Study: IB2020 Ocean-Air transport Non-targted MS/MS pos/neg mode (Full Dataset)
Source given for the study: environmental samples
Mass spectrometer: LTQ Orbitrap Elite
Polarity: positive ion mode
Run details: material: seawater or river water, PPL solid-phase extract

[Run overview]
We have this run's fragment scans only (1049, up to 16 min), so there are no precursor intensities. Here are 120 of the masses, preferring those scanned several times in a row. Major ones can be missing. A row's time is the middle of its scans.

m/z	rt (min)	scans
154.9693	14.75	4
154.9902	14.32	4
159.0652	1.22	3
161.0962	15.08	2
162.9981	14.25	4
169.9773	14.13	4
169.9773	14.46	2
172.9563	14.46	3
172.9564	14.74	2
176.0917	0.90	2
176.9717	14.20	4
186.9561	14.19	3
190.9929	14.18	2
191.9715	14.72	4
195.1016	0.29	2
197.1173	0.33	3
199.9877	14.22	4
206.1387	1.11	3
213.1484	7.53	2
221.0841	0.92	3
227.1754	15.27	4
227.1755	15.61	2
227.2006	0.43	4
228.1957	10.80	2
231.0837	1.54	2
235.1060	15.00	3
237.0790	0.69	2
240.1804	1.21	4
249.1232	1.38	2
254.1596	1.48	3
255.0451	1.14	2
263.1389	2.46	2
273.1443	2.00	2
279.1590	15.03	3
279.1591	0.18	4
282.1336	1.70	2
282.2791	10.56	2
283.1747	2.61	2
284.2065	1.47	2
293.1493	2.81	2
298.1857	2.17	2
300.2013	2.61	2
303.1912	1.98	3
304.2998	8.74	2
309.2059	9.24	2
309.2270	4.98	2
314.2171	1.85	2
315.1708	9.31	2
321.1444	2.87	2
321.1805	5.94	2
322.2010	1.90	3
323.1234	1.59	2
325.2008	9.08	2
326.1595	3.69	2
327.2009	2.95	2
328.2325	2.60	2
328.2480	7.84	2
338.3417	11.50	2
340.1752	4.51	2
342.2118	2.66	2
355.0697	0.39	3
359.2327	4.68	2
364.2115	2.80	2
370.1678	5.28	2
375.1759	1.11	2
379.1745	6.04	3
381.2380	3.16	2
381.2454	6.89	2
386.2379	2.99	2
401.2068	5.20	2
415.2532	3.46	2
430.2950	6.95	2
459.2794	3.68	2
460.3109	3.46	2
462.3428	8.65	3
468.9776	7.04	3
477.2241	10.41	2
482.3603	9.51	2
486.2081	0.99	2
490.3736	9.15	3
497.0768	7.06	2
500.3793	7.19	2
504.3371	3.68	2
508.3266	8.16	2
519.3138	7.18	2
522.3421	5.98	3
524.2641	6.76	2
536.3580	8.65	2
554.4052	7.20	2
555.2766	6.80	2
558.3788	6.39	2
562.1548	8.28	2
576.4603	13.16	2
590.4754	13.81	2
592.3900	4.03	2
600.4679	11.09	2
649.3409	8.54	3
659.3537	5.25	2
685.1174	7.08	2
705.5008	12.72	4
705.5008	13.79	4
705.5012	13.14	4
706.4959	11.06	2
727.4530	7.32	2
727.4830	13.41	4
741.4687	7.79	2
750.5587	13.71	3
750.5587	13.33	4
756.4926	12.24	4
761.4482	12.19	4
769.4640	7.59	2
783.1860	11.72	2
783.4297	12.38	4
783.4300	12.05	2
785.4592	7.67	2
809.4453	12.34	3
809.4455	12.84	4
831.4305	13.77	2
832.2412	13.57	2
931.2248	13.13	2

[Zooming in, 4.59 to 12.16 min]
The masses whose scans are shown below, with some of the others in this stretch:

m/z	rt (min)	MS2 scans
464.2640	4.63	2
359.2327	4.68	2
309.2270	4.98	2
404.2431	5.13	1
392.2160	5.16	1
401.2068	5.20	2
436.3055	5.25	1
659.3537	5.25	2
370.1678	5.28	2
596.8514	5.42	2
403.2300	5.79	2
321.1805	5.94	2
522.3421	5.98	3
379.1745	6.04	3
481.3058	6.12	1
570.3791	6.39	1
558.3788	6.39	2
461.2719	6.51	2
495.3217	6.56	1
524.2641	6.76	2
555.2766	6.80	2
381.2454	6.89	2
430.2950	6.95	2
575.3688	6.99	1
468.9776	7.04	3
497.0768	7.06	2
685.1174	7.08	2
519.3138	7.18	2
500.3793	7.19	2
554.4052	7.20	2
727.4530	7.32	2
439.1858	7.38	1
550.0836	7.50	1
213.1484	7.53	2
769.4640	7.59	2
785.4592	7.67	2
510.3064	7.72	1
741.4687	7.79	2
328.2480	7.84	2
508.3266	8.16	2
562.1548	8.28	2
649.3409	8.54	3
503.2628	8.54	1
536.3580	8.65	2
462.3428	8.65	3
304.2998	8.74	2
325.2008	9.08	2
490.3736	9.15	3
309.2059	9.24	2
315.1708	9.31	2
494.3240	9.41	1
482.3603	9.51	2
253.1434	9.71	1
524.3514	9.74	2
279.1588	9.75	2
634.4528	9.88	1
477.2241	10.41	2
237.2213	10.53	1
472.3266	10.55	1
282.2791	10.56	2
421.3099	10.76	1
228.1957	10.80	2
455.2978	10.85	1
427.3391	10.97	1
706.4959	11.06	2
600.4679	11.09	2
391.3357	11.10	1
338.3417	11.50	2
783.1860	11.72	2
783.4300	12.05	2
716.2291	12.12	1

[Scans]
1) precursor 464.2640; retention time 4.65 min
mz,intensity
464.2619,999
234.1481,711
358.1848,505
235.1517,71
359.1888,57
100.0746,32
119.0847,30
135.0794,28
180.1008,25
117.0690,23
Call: Best ion formula, uncertain: C25H38NO7+.
Peaks: 100.0746 C5H10NO+; 119.0847 C9H11+; 135.0794 C9H11O+; 234.1481 C14H20NO2+; 358.1848 C17H28NO7+; 464.2619 precursor

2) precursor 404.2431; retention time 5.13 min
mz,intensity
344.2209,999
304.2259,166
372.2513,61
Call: Composition C23H34NO5+; not identified further.
Peaks: 304.2259 C19H30NO2+; 344.2209 C21H30NO3+ (loss of C2H4O2)

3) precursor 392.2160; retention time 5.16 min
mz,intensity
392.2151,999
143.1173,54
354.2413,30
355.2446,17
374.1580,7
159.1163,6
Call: Fragments with one fitting formula: 159.1163 C12H15+, 143.1173 C7H15N2O+.

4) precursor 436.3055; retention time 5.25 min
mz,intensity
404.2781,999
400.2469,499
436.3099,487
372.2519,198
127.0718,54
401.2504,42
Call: Likely formula C25H41NO5 ([M+H]+, ion C25H42NO5+). Likely class: Prenol lipids.
Chance of each structure for C25H41NO5 [M+H]+: 0.21 CCN1CC2(COC)CCC(OC)C34C5CC6C(OC)CC(O)(C(CC23)C14)C5C6OC; 0.06 CCN1CC2(COC)CCC(OC)C34C5CC6C(OC)CC(OC)(C(CC23)C14)C5C6O; 0.73 other
Peaks: 372.2519 C23H34NO3+; 404.2781 C24H38NO4+ (loss of CH4O)

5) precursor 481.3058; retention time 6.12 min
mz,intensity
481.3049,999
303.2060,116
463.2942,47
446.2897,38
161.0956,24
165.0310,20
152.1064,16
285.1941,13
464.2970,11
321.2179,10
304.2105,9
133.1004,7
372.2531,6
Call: Best ion formula, uncertain: C29H41N2O4+.
Chance of each structure for C29H40N2O4 [M+H]+: 0.13 CCC1C(C)CC2C1C=CC1C3CC=CC(=O)NCCCC4NC(=O)C(=C4O)C(=O)CCC3CC12 (in silico); 0.87 other
Peaks: 133.1004 C10H13+; 152.1064 C9H14NO+; 161.0956 C11H13O+; 285.1941 C18H25N2O+; 303.2060 C18H27N2O2+; 446.2897 C29H38N2O2+•; 463.2942 C29H39N2O3+ (loss of H2O); 481.3049 precursor

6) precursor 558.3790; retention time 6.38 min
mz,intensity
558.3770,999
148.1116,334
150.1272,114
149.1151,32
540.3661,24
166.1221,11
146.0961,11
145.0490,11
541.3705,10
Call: Best ion formula, uncertain: C33H52NO6+. This ion alone may not settle the call.
Peaks: 148.1116 C10H14N+; 150.1272 C10H16N+; 540.3661 C33H50NO5+ (loss of H2O); 558.3770 precursor

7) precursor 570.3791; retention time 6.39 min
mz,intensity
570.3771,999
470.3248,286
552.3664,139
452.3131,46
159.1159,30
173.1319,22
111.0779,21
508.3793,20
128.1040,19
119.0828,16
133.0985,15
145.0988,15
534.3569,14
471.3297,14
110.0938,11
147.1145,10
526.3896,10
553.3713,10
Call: Composition C34H52NO6+; not identified further.
Peaks: 159.1159 C12H15+; 173.1319 C13H17+; 452.3131 C29H42NO3+; 470.3248 C29H44NO4+; 534.3569 C34H48NO4+ (loss of 2 H2O); 552.3664 C34H50NO5+ (loss of H2O); 570.3771 precursor

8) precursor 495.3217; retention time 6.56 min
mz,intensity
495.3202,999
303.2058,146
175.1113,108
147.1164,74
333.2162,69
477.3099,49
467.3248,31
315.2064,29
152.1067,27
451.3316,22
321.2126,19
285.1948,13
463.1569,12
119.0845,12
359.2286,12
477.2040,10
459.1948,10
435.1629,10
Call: Composition C30H43N2O4+; not identified further.
Peaks: 119.0845 C9H11+; 147.1164 C11H15+; 152.1067 C9H14NO+; 175.1113 C12H15O+; 285.1948 C18H25N2O+; 303.2058 C18H27N2O2+; 333.2162 C19H29N2O3+; 467.3248 C29H43N2O3+ (loss of CO); 477.3099 C30H41N2O3+ (loss of H2O); 495.3202 precursor

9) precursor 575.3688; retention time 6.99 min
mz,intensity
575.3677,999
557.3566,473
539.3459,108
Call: Best ion formula, uncertain: C32H51N2O7+.
Peaks: 539.3459 C32H47N2O5+ (loss of 2 H2O); 557.3566 C32H49N2O6+ (loss of H2O); 575.3677 precursor

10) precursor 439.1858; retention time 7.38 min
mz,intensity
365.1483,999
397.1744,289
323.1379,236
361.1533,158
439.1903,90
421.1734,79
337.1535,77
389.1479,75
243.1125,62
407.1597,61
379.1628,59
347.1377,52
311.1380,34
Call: Likely formula C24H26N2O6 ([M+H]+, ion C24H27N2O6+).
Peaks: 243.1125 C14H15N2O2+; 323.1379 C19H19N2O3+; 337.1535 C20H21N2O3+; 347.1377 C21H19N2O3+ (loss of C3H8O3); 361.1533 C22H21N2O3+ (loss of C2H6O3); 365.1483 C21H21N2O4+ (loss of C3H6O2); 379.1628 C22H23N2O4+ (loss of C2H4O2); 389.1479 C23H21N2O4+; 397.1744 C22H25N2O5+ (loss of C2H2O); 421.1734 C24H25N2O5+ (loss of H2O)

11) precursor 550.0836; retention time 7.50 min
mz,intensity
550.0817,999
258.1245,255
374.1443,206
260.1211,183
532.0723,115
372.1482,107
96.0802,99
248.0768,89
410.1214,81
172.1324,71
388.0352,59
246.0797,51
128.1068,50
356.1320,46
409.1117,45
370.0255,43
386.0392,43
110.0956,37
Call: Fragments with one fitting formula: 172.1324 C9H18NO2+, 128.1068 C7H14NO+, 110.0956 C7H12N+, 96.0802 C6H10N+.

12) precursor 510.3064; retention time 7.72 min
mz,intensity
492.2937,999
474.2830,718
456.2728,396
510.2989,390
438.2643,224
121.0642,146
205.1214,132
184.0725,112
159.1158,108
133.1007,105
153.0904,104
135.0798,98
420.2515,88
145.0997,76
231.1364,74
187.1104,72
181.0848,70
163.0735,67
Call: Composition C27H44NO8+; not identified further.
Peaks: 121.0642 C8H9O+; 133.1007 C10H13+; 135.0798 C9H11O+; 145.0997 C11H13+; 153.0904 C9H13O2+; 159.1158 C12H15+; 181.0848 C10H13O3+; 187.1104 C13H15O+; 205.1214 C13H17O2+; 231.1364 C15H19O2+; 420.2515 C27H34NO3+; 456.2728 C27H38NO5+ (loss of 3 H2O); 474.2830 C27H40NO6+ (loss of 2 H2O); 492.2937 C27H42NO7+ (loss of H2O); 510.2989 precursor

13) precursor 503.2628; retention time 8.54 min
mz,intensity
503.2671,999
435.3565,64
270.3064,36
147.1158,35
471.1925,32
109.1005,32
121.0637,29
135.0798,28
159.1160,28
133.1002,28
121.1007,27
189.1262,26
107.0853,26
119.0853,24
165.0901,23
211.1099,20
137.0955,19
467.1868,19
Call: Fragments with one fitting formula: 159.1160 C12H15+, 147.1158 C11H15+, 137.0955 C9H13O+, 135.0798 C9H11O+, 133.1002 C10H13+, 121.1007 C9H13+, 119.0853 C9H11+, 109.1005 C8H13+, 107.0853 C8H11+.

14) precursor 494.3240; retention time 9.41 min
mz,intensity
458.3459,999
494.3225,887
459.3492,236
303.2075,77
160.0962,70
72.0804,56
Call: Mass differences fit HCl to 458.3459. Fragments with one fitting formula: 160.0962 C7H14NO3+, 72.0804 C4H10N+.

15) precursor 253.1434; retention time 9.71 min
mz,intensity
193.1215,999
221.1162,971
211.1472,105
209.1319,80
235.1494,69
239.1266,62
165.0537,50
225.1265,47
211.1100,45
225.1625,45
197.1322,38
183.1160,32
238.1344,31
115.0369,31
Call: Best ion formula, uncertain: C14H21O4+. A better scan would help confirm this.
Peaks: 165.0537 C9H9O3+ (loss of C5H12O); 193.1215 C12H17O2+ (loss of C2H4O2); 221.1162 C13H17O3+ (loss of CH4O); 239.1266 C13H19O4+ (loss of CH2)

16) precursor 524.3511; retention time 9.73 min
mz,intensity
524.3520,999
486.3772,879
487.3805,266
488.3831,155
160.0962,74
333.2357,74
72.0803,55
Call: Fragments with one fitting formula: 160.0962 C7H14NO3+, 72.0803 C4H10N+.

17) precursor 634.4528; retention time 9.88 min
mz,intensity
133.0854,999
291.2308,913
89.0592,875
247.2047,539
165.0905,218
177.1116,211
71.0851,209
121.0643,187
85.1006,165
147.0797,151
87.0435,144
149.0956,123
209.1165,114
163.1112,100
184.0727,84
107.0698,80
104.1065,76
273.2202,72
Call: Composition C33H64NO10+; not identified further.
Peaks: 71.0851 C5H11+; 85.1006 C6H13+; 87.0435 C4H7O2+; 89.0592 C4H9O2+; 107.0698 C4H11O3+; 121.0643 C8H9O+; 133.0854 C6H13O3+; 147.0797 C10H11O+; 149.0956 C10H13O+; 163.1112 C11H15O+; 165.0905 C10H13O2+; 177.1116 C8H17O4+; 209.1165 C12H17O3+; 247.2047 C17H27O+; 273.2202 C19H29O+; 291.2308 C19H31O2+

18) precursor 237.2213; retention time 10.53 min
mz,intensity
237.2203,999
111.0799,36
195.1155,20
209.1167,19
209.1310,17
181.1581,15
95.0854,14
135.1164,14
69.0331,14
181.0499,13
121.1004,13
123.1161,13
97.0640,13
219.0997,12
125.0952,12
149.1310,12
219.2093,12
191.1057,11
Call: Likely formula C16H28O ([M+H]+, ion C16H29O+).
Peaks: 69.0331 C4H5O+; 95.0854 C7H11+; 97.0640 C6H9O+; 111.0799 C7H11O+; 121.1004 C9H13+; 123.1161 C9H15+; 125.0952 C8H13O+; 135.1164 C10H15+; 149.1310 C11H17+ (loss of C5H12O); 181.1581 C12H21O+ (loss of C4H8); 219.2093 C16H27+ (loss of H2O); 237.2203 precursor

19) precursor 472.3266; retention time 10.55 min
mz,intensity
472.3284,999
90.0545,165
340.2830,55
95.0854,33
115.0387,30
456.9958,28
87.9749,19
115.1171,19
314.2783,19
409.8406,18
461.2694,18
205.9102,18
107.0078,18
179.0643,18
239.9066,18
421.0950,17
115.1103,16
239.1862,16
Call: Mass differences fit C5H8O4 to 340.2830. Fragments with one fitting formula: 115.0387 C5H7O3+, 95.0854 C7H11+, 90.0545 C3H8NO2+. Formula candidates: C25H46NO7+ 0.26.

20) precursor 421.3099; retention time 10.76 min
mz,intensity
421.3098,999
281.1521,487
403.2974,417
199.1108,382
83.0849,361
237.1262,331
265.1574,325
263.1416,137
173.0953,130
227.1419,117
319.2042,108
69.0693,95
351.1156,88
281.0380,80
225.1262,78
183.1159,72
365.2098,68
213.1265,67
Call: Composition C29H41O2+; not identified further.
Peaks: 69.0693 C5H9+; 83.0849 C6H11+; 173.0953 C12H13O+; 183.1159 C14H15+; 199.1108 C14H15O+; 213.1265 C15H17O+; 225.1262 C16H17O+; 227.1419 C16H19O+; 237.1262 C17H17O+; 263.1416 C19H19O+; 265.1574 C19H21O+; 281.1521 C19H21O2+; 319.2042 C23H27O+; 403.2974 C29H39O+ (loss of H2O); 421.3098 precursor

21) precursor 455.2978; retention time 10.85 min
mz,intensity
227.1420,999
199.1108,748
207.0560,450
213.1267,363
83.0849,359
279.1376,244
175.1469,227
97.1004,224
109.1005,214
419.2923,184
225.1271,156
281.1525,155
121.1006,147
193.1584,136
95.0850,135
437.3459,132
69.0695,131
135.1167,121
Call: Fragments with one fitting formula: 135.1167 C10H15+, 121.1006 C9H13+, 109.1005 C8H13+, 97.1004 C7H13+, 95.0850 C7H11+, 83.0849 C6H11+, 69.0695 C5H9+.

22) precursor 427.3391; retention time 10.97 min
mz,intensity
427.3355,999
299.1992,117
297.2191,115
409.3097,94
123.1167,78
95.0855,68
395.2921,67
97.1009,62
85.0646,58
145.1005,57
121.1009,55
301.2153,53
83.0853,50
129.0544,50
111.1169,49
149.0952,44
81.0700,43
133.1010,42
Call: Composition C23H48NaO5+; not identified further. This ion alone may not settle the call.

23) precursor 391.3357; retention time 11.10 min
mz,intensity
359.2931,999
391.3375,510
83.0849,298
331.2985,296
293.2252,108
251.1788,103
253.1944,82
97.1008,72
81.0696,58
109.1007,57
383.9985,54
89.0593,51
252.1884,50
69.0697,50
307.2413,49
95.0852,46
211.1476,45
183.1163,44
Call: Fragments with one fitting formula: 109.1007 C8H13+, 97.1008 C7H13+, 89.0593 C4H9O2+, 83.0849 C6H11+, 81.0696 C6H9+.

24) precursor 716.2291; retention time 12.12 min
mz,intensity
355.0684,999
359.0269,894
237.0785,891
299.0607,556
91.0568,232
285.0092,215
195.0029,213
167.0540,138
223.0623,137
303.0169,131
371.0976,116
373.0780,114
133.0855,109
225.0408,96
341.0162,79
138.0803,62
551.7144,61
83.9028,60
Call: Likely siloxane background ion.

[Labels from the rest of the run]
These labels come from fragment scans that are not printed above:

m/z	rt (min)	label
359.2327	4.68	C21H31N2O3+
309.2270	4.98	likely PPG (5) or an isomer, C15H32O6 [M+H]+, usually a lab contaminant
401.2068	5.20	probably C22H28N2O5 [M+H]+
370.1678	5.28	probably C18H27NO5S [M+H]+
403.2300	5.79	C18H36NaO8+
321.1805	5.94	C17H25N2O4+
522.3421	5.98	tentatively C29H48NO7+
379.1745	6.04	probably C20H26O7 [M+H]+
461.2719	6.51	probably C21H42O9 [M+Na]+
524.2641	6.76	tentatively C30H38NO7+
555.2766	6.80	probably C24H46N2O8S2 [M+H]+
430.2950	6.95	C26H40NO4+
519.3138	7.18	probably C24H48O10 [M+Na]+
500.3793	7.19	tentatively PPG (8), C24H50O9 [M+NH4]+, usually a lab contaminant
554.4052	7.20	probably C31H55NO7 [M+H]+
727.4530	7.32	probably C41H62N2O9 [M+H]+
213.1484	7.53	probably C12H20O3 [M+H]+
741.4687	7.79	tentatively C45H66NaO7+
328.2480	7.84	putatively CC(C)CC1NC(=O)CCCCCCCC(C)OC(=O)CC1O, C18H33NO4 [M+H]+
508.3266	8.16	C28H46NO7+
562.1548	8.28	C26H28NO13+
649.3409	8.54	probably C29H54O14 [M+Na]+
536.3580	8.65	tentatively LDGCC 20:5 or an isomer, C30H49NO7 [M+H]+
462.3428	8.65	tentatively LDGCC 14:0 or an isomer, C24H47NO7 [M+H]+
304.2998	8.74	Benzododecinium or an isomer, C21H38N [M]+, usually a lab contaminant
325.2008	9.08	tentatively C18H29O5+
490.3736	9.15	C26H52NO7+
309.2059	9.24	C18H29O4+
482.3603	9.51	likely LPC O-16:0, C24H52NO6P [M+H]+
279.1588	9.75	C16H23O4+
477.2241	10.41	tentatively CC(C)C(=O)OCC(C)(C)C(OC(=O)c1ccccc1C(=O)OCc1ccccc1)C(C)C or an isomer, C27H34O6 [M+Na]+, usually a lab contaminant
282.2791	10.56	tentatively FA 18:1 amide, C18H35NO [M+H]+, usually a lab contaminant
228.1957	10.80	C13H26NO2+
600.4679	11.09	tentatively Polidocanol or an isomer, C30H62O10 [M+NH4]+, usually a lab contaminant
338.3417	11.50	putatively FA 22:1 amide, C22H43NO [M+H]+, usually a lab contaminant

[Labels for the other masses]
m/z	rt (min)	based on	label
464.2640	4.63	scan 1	tentatively C25H38NO7+
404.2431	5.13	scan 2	C23H34NO5+
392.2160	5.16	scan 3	unknown
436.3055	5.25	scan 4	probably C25H41NO5 [M+H]+
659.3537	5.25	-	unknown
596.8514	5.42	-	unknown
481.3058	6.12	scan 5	tentatively C29H41N2O4+
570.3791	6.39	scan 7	C34H52NO6+
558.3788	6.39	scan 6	tentatively C33H52NO6+
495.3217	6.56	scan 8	C30H43N2O4+
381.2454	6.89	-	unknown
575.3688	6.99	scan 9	tentatively C32H51N2O7+
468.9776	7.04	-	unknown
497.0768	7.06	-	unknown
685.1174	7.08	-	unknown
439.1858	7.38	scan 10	probably C24H26N2O6 [M+H]+
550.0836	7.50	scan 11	unknown
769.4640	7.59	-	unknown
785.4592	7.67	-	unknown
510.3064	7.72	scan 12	C27H44NO8+
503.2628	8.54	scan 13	unknown
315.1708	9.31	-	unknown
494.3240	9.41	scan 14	unknown
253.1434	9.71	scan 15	tentatively C14H21O4+
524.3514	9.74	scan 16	unknown
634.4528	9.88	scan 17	C33H64NO10+
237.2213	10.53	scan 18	probably C16H28O [M+H]+
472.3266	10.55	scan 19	unknown
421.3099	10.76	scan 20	C29H41O2+
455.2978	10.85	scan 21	unknown
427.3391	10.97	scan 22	probably C23H48NaO5+
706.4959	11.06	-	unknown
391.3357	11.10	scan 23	unknown
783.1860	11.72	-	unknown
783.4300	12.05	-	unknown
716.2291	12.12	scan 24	probably a siloxane background ion